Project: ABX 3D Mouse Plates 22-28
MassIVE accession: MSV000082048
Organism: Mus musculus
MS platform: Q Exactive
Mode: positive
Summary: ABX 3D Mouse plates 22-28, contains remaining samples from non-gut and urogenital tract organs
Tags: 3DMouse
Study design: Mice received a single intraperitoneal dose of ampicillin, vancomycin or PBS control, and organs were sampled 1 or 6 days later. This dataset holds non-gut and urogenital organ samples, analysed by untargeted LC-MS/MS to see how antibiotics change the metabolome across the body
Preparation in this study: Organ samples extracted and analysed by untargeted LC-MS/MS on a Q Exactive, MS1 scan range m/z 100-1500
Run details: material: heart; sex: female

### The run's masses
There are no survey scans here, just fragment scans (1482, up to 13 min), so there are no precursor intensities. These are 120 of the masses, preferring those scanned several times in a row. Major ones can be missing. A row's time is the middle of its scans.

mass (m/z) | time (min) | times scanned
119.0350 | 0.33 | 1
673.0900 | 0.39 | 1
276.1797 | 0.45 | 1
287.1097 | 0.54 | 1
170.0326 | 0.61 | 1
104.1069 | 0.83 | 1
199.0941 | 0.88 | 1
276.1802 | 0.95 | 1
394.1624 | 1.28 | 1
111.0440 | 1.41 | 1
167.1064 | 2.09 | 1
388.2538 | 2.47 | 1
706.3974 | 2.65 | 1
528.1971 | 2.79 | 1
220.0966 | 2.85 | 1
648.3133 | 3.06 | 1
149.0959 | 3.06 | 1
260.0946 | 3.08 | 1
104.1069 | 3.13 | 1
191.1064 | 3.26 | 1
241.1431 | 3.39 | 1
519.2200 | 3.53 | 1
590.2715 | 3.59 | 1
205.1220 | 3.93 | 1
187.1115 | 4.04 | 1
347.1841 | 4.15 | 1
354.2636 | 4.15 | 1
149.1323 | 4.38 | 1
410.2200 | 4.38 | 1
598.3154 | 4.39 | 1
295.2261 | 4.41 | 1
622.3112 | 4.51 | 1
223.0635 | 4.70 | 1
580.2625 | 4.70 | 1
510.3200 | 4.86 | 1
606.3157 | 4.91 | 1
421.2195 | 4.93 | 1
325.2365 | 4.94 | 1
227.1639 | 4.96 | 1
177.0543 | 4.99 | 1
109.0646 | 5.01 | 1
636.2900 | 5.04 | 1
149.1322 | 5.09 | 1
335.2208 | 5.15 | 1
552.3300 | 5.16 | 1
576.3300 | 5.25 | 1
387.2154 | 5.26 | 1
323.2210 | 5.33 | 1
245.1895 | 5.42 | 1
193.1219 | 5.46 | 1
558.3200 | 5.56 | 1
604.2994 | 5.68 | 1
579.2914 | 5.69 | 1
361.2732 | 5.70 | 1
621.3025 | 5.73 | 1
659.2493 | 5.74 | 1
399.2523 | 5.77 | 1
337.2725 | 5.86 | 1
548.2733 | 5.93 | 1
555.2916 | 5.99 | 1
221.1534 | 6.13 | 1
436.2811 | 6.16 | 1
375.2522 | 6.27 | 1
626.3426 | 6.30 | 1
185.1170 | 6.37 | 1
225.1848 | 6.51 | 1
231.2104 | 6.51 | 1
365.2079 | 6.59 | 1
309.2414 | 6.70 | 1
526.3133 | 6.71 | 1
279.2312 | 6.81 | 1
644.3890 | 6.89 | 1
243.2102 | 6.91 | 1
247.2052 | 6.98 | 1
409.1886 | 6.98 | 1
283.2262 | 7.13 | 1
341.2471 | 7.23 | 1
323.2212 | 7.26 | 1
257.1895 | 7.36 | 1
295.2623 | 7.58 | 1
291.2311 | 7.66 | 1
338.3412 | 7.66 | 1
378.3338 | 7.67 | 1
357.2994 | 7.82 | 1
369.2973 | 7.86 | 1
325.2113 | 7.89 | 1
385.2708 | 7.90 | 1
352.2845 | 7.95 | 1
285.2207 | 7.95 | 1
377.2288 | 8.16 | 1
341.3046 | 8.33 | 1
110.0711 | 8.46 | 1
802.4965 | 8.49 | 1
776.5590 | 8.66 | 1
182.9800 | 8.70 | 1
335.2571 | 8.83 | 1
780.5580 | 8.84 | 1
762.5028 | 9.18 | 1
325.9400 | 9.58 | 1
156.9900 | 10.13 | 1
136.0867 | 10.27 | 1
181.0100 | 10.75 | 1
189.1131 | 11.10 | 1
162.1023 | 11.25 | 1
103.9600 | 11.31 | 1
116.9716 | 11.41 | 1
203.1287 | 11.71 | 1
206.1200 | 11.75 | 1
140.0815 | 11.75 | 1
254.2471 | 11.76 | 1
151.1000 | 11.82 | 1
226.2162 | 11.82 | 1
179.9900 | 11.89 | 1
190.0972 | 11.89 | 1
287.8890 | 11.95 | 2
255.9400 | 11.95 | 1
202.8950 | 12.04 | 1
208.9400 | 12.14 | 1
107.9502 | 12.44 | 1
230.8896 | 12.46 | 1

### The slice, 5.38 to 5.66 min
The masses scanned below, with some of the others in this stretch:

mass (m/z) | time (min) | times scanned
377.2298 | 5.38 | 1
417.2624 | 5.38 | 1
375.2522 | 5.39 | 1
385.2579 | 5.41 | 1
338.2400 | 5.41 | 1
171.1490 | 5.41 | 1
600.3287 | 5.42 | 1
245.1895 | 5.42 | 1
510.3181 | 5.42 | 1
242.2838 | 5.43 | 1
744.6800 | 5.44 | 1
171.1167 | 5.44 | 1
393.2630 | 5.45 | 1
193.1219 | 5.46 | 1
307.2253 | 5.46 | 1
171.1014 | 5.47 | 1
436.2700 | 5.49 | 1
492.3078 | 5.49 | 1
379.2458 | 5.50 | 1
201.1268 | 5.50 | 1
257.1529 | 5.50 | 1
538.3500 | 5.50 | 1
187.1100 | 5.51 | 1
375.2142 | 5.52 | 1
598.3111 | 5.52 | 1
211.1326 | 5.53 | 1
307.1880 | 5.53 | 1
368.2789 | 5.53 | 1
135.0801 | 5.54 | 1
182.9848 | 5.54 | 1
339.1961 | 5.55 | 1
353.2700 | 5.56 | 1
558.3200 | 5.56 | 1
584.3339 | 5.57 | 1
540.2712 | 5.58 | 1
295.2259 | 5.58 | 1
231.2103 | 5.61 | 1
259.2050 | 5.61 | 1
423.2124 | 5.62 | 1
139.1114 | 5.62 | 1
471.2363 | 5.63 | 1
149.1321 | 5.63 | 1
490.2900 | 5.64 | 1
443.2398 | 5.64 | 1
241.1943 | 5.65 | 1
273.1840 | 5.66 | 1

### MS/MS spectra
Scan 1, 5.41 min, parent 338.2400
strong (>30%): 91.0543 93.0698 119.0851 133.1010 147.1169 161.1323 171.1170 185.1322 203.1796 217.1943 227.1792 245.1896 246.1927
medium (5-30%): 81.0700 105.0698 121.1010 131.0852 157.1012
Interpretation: Best ion formula, uncertain: C20H33O4+. What was isolated is the M+1 isotope of that ion. Confidence 0.88.

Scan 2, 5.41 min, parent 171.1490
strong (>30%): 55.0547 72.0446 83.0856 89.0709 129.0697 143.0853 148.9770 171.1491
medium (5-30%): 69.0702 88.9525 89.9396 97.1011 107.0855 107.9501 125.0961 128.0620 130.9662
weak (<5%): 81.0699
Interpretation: [M+H]+ of C9H18N2O; a weak lead is 3-Cyclohexyl-1,1-dimethylurea, CN(C)C(=O)NC1CCCCC1 or something close to it. Confidence 0.55.
Assigned peaks: 171.1491 = C9H19N2O+ (precursor) | 125.0961 = C8H13O+ loss of CH6N2 | 107.0855 = C8H11+ | 97.1011 = C7H13+ loss of C2H6N2O | 89.0709 = C3H9N2O+ loss of C6H10 | 83.0856 = C6H11+ loss of C3H8N2O | 81.0699 = C6H9+ loss of C3H10N2O | 72.0446 = C3H6NO+ loss of C6H13N | 69.0702 = C5H9+ | 55.0547 = C4H7+
Ranked candidates for C9H18N2O [M+H]+: 3-Cyclohexyl-1,1-dimethylurea, CN(C)C(=O)NC1CCCCC1 (23%) | something else (77%)

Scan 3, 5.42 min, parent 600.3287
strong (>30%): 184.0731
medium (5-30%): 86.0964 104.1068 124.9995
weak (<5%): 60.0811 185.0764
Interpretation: Ion C30H51NO9P+, likely [M+H]+ of C30H50NO9P; structure open. Confidence 0.72. Likely class: Glycerophospholipids.
Assigned peaks: 184.0731 = C5H15NO4P+ | 124.9995 = C2H6O4P+ | 104.1068 = C5H14NO+ | 86.0964 = C5H12N+

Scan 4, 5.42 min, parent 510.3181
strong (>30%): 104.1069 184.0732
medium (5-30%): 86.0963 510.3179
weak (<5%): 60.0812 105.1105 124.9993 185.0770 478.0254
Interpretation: A weak lead: LPC 16:1;O, C24H48NO8P, [M+H]+. Confidence 0.95.
Assigned peaks: 510.3179 = C24H49NO8P+ (precursor) | 184.0732 = C5H15NO4P+ | 104.1069 = C5H14NO+ | 86.0963 = C5H12N+

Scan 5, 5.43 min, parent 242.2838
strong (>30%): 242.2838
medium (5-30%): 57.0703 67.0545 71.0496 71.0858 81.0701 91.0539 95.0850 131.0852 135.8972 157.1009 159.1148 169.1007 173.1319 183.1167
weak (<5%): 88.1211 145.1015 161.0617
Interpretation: Ion formula C16H36N+; adduct and structure open.

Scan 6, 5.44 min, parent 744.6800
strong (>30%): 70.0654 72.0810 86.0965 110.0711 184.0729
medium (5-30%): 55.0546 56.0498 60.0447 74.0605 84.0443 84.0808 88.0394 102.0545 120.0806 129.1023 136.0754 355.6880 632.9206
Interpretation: Low-mass fragments fit 136.0754 C8H10NO+, 129.1023 C6H13N2O+, 120.0806 C8H10N+, 110.0711 C5H8N3+, 102.0545 C4H8NO2+, 88.0394 C3H6NO2+, 86.0965 C5H12N+, 84.0808 C5H10N+, 84.0443 C4H6NO+, 74.0605 C3H8NO+, 72.0810 C4H10N+, 70.0654 C4H8N+, 60.0447 C2H6NO+, 56.0498 C3H6N+, 55.0546 C4H7+.

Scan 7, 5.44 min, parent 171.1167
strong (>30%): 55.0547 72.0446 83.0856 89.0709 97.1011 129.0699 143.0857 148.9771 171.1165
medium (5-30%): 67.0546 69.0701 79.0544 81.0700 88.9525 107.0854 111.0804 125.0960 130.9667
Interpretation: Best ion formula, uncertain: C13H15+.

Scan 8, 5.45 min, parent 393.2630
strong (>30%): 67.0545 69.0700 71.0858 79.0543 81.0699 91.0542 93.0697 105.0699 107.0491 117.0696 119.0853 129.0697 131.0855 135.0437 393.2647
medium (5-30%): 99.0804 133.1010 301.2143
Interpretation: Ion formula C23H37O5+; adduct and structure open. Confidence 1.00.
Assigned peaks: 393.2647 = C23H37O5+ (precursor) | 135.0437 = C8H7O2+ | 133.1010 = C10H13+ | 131.0855 = C10H11+ | 129.0697 = C10H9+ | 119.0853 = C9H11+ | 117.0696 = C9H9+ | 107.0491 = C7H7O+ | 105.0699 = C8H9+ | 99.0804 = C6H11O+ | 93.0697 = C7H9+ | 91.0542 = C7H7+ | 81.0699 = C6H9+ | 79.0543 = C6H7+ | 71.0858 = C5H11+ | 69.0700 = C5H9+ | 67.0545 = C5H7+

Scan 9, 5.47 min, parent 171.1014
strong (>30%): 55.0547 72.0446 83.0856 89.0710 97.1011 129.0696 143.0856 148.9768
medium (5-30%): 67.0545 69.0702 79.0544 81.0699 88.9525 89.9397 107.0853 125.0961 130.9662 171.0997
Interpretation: Ion formula C9H15O3+; adduct and structure open.

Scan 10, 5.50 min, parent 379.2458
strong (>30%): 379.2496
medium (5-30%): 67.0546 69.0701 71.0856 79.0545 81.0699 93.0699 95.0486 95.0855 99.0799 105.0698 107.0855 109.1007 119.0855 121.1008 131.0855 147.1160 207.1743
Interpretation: Low-mass fragments fit 131.0855 C10H11+, 121.1008 C9H13+, 119.0855 C9H11+, 109.1007 C8H13+, 107.0855 C8H11+, 105.0698 C8H9+, 95.0855 C7H11+, 93.0699 C7H9+, 81.0699 C6H9+, 79.0545 C6H7+, 71.0856 C5H11+, 69.0701 C5H9+, 67.0546 C5H7+. Tentative formulas, best first: C22H35O5+ 0.36. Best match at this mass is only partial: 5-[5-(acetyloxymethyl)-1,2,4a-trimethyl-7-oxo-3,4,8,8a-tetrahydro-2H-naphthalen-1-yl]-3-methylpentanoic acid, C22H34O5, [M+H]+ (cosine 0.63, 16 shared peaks).

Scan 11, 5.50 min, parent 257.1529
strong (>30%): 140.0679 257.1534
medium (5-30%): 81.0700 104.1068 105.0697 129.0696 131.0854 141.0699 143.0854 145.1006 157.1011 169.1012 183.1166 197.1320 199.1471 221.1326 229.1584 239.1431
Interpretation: Ion formula C17H21O2+; adduct and structure open. Confidence 1.00.
Assigned peaks: 257.1534 = C17H21O2+ (precursor) | 239.1431 = C17H19O+ loss of H2O | 229.1584 = C16H21O+ loss of CO | 221.1326 = C17H17+ loss of 2 H2O | 199.1471 = C15H19+ loss of C2H2O2 | 197.1320 = C15H17+ loss of C2H4O2 | 183.1166 = C14H15+ loss of C3H6O2 | 169.1012 = C13H13+ loss of C4H8O2 | 157.1011 = C12H13+ | 145.1006 = C11H13+ | 143.0854 = C11H11+ | 131.0854 = C10H11+ | 129.0696 = C10H9+ | 105.0697 = C8H9+ | 81.0700 = C6H9+

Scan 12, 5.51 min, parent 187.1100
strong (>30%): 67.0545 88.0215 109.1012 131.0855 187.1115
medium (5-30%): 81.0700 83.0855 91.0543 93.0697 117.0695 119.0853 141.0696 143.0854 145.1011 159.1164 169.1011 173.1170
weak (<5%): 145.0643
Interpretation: Mass differences fit CO to 159.1164. Low-mass fragments fit 169.1011 C13H13+, 159.1164 C12H15+, 145.1011 C11H13+, 143.0854 C11H11+, 141.0696 C11H9+, 131.0855 C10H11+, 119.0853 C9H11+, 117.0695 C9H9+, 109.1012 C8H13+, 93.0697 C7H9+, 91.0543 C7H7+, 83.0855 C6H11+, 81.0700 C6H9+, 67.0545 C5H7+.

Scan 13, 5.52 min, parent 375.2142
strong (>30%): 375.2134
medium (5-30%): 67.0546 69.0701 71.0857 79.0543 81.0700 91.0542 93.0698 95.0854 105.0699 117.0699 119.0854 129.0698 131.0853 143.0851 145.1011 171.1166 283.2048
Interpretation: Best ion formula, uncertain: C20H32NaO5+. A better scan would help confirm this. Confidence 0.79.
Assigned peaks: 375.2134 = C20H32NaO5+ (precursor) | 283.2048 = C20H27O+ | 171.1166 = C13H15+ | 145.1011 = C11H13+ | 143.0851 = C11H11+ | 131.0853 = C10H11+ | 129.0698 = C10H9+ | 119.0854 = C9H11+ | 117.0699 = C9H9+ | 105.0699 = C8H9+ | 95.0854 = C7H11+ | 93.0698 = C7H9+ | 91.0542 = C7H7+ | 81.0700 = C6H9+ | 79.0543 = C6H7+ | 71.0857 = C5H11+ | 69.0701 = C5H9+ | 67.0546 = C5H7+

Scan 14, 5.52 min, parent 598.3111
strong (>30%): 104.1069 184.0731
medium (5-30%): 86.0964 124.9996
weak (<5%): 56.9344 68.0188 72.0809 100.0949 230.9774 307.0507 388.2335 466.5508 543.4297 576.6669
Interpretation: Low-mass fragments fit 104.1069 C5H14NO+, 86.0964 C5H12N+. Tentative formulas, best first: C30H49NO9P+ 0.17.

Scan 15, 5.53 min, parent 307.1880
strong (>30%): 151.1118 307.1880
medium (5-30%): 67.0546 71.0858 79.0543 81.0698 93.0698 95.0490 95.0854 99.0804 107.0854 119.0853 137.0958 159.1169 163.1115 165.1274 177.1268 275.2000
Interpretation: Low-mass fragments fit 165.1274 C11H17O+, 151.1118 C10H15O+, 137.0958 C9H13O+, 107.0854 C8H11+, 99.0804 C6H11O+, 95.0854 C7H11+, 95.0490 C6H7O+, 93.0698 C7H9+, 81.0698 C6H9+, 79.0543 C6H7+, 71.0858 C5H11+, 67.0546 C5H7+.

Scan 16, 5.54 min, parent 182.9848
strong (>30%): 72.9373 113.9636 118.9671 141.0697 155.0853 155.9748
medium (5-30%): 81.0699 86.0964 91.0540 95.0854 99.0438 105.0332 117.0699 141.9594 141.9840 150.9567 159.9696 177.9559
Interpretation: Reads as inorganic or metal-containing ion. A better scan would help confirm this. Confidence 0.78.

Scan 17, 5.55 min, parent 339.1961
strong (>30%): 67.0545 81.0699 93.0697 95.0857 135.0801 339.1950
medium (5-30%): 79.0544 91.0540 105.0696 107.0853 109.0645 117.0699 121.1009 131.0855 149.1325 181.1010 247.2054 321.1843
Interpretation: Best ion formula, uncertain: C22H27O3+. Confidence 0.76.
Assigned peaks: 339.1950 = C22H27O3+ (precursor) | 321.1843 = C22H25O2+ loss of H2O | 181.1010 = C14H13+ | 149.1325 = C11H17+ | 135.0801 = C9H11O+ | 131.0855 = C10H11+ | 121.1009 = C9H13+ | 117.0699 = C9H9+ | 109.0645 = C7H9O+ | 107.0853 = C8H11+ | 105.0696 = C8H9+ | 95.0857 = C7H11+ | 93.0697 = C7H9+ | 91.0540 = C7H7+ | 81.0699 = C6H9+ | 79.0544 = C6H7+ | 67.0545 = C5H7+

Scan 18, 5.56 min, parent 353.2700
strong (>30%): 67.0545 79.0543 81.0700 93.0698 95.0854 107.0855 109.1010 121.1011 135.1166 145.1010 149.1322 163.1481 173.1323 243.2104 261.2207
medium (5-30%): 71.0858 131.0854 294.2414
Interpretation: A weak lead: MG 18:3, C21H36O4, [M+H]+. Confidence 0.57.
Assigned peaks: 261.2207 = C18H29O+ loss of C3H8O3 | 243.2104 = C18H27+ | 173.1323 = C13H17+ | 163.1481 = C12H19+ | 149.1322 = C11H17+ | 145.1010 = C11H13+ | 135.1166 = C10H15+ | 131.0854 = C10H11+ | 121.1011 = C9H13+ | 109.1010 = C8H13+ | 107.0855 = C8H11+ | 95.0854 = C7H11+ | 93.0698 = C7H9+ | 81.0700 = C6H9+ | 79.0543 = C6H7+ | 71.0858 = C5H11+ | 67.0545 = C5H7+

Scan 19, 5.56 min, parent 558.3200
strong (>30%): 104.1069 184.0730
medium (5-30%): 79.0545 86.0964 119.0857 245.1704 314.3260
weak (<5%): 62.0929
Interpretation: A weak lead: LPC 20:5;O, C28H48NO8P, [M+H]+. Confidence 0.65.
Assigned peaks: 184.0730 = C5H15NO4P+ | 119.0857 = C9H11+ | 104.1069 = C5H14NO+ | 86.0964 = C5H12N+ | 79.0545 = C6H7+

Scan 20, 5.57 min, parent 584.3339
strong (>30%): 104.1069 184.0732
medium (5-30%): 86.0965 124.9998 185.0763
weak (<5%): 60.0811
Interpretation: A weak lead: LPC 22:6;O, C30H50NO8P, [M+H]+. Confidence 0.59.
Assigned peaks: 184.0732 = C5H15NO4P+ | 124.9998 = C2H6O4P+ | 104.1069 = C5H14NO+ | 86.0965 = C5H12N+ | 60.0811 = C3H10N+

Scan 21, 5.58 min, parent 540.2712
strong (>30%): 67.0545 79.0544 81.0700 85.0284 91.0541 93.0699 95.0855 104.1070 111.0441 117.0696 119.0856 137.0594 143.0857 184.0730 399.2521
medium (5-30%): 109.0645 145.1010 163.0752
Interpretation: Mass differences fit C2H8NO4P to 399.2521. Low-mass fragments fit 145.1010 C11H13+, 143.0857 C11H11+, 119.0856 C9H11+, 117.0696 C9H9+, 111.0441 C6H7O2+, 109.0645 C7H9O+, 104.1070 C5H14NO+, 95.0855 C7H11+, 93.0699 C7H9+, 91.0541 C7H7+, 85.0284 C4H5O2+, 81.0700 C6H9+, 79.0544 C6H7+, 67.0545 C5H7+. Tentative formulas, best first: C27H43NO8P+ 0.40.

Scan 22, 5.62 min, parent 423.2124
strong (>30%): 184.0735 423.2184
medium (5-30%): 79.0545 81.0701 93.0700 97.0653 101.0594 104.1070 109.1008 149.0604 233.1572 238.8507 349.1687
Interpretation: Low-mass fragments fit 109.1008 C8H13+, 104.1070 C5H14NO+, 101.0594 C5H9O2+, 97.0653 C6H9O+, 93.0700 C7H9+, 81.0701 C6H9+, 79.0545 C6H7+.

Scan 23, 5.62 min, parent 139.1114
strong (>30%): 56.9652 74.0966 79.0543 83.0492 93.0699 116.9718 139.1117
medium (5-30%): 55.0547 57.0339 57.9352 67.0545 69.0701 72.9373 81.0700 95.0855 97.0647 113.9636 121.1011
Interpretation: Ion C9H15O+, likely [M+H]+ of C9H14O; structure open. Confidence 0.72.
Assigned peaks: 139.1117 = C9H15O+ (precursor) | 121.1011 = C9H13+ loss of H2O | 97.0647 = C6H9O+ loss of C3H6 | 95.0855 = C7H11+ loss of C2H4O | 93.0699 = C7H9+ loss of C2H6O | 83.0492 = C5H7O+ loss of C4H8 | 81.0700 = C6H9+ loss of C3H6O | 79.0543 = C6H7+ loss of C3H8O | 69.0701 = C5H9+ loss of C4H6O | 67.0545 = C5H7+ loss of C4H8O | 57.0339 = C3H5O+ loss of C6H10 | 55.0547 = C4H7+ loss of C5H8O
Ranked candidates for C9H14O [M+H]+: 2,4-Nonadienal, CCCCC=CC=CC=O (28%) | 7-methylocta-2,4-dienal, CC(C)CC=CC=CC=O (3%) | something else (69%)

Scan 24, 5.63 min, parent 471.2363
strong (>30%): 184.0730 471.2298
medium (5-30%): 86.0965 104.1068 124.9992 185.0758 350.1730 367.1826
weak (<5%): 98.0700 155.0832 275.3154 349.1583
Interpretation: Low-mass fragments fit 104.1068 C5H14NO+, 86.0965 C5H12N+.

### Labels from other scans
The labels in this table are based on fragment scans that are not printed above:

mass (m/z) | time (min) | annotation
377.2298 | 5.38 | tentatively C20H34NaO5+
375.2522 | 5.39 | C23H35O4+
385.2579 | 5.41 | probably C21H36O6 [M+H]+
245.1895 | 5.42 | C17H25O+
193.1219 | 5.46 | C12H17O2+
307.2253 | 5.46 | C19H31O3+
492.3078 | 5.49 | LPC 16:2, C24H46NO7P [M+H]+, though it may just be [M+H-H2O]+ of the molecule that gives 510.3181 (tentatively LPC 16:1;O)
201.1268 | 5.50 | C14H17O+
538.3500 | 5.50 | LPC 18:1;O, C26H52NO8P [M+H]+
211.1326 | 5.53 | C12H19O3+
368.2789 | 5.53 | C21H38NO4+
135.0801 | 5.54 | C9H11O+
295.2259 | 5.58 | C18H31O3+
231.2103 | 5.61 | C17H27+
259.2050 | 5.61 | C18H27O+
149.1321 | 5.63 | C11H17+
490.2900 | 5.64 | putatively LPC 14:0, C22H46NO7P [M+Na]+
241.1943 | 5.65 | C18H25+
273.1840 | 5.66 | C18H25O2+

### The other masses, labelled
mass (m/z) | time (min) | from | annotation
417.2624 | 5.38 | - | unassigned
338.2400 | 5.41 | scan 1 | perhaps an isotope peak of C20H33O4+
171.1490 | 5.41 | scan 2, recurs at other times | tentatively 3-Cyclohexyl-1,1-dimethylurea or an isomer, C9H18N2O [M+H]+ (perhaps background, or a peak's tail)
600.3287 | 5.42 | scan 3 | probably C30H50NO9P [M+H]+
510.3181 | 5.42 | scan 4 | tentatively LPC 16:1;O, C24H48NO8P [M+H]+
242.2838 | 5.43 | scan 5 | probably C16H36N+
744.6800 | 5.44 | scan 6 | unassigned
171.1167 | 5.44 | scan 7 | tentatively C13H15+
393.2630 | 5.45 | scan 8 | C23H37O5+
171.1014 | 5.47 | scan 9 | probably C9H15O3+
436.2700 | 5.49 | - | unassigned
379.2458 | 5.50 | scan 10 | unassigned
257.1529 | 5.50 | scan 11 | C17H21O2+
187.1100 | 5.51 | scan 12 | unassigned
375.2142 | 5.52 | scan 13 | tentatively C20H32NaO5+
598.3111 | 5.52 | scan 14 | unassigned
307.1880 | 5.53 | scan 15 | unassigned
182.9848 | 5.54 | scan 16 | probably an inorganic or metal-containing ion
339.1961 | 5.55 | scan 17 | tentatively C22H27O3+
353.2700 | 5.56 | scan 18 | tentatively MG 18:3, C21H36O4 [M+H]+
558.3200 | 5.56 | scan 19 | tentatively LPC 20:5;O, C28H48NO8P [M+H]+
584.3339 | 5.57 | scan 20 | tentatively LPC 22:6;O, C30H50NO8P [M+H]+
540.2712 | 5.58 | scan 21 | unassigned
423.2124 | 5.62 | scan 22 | unassigned
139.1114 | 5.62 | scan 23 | probably C9H14O [M+H]+
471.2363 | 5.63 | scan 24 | unassigned
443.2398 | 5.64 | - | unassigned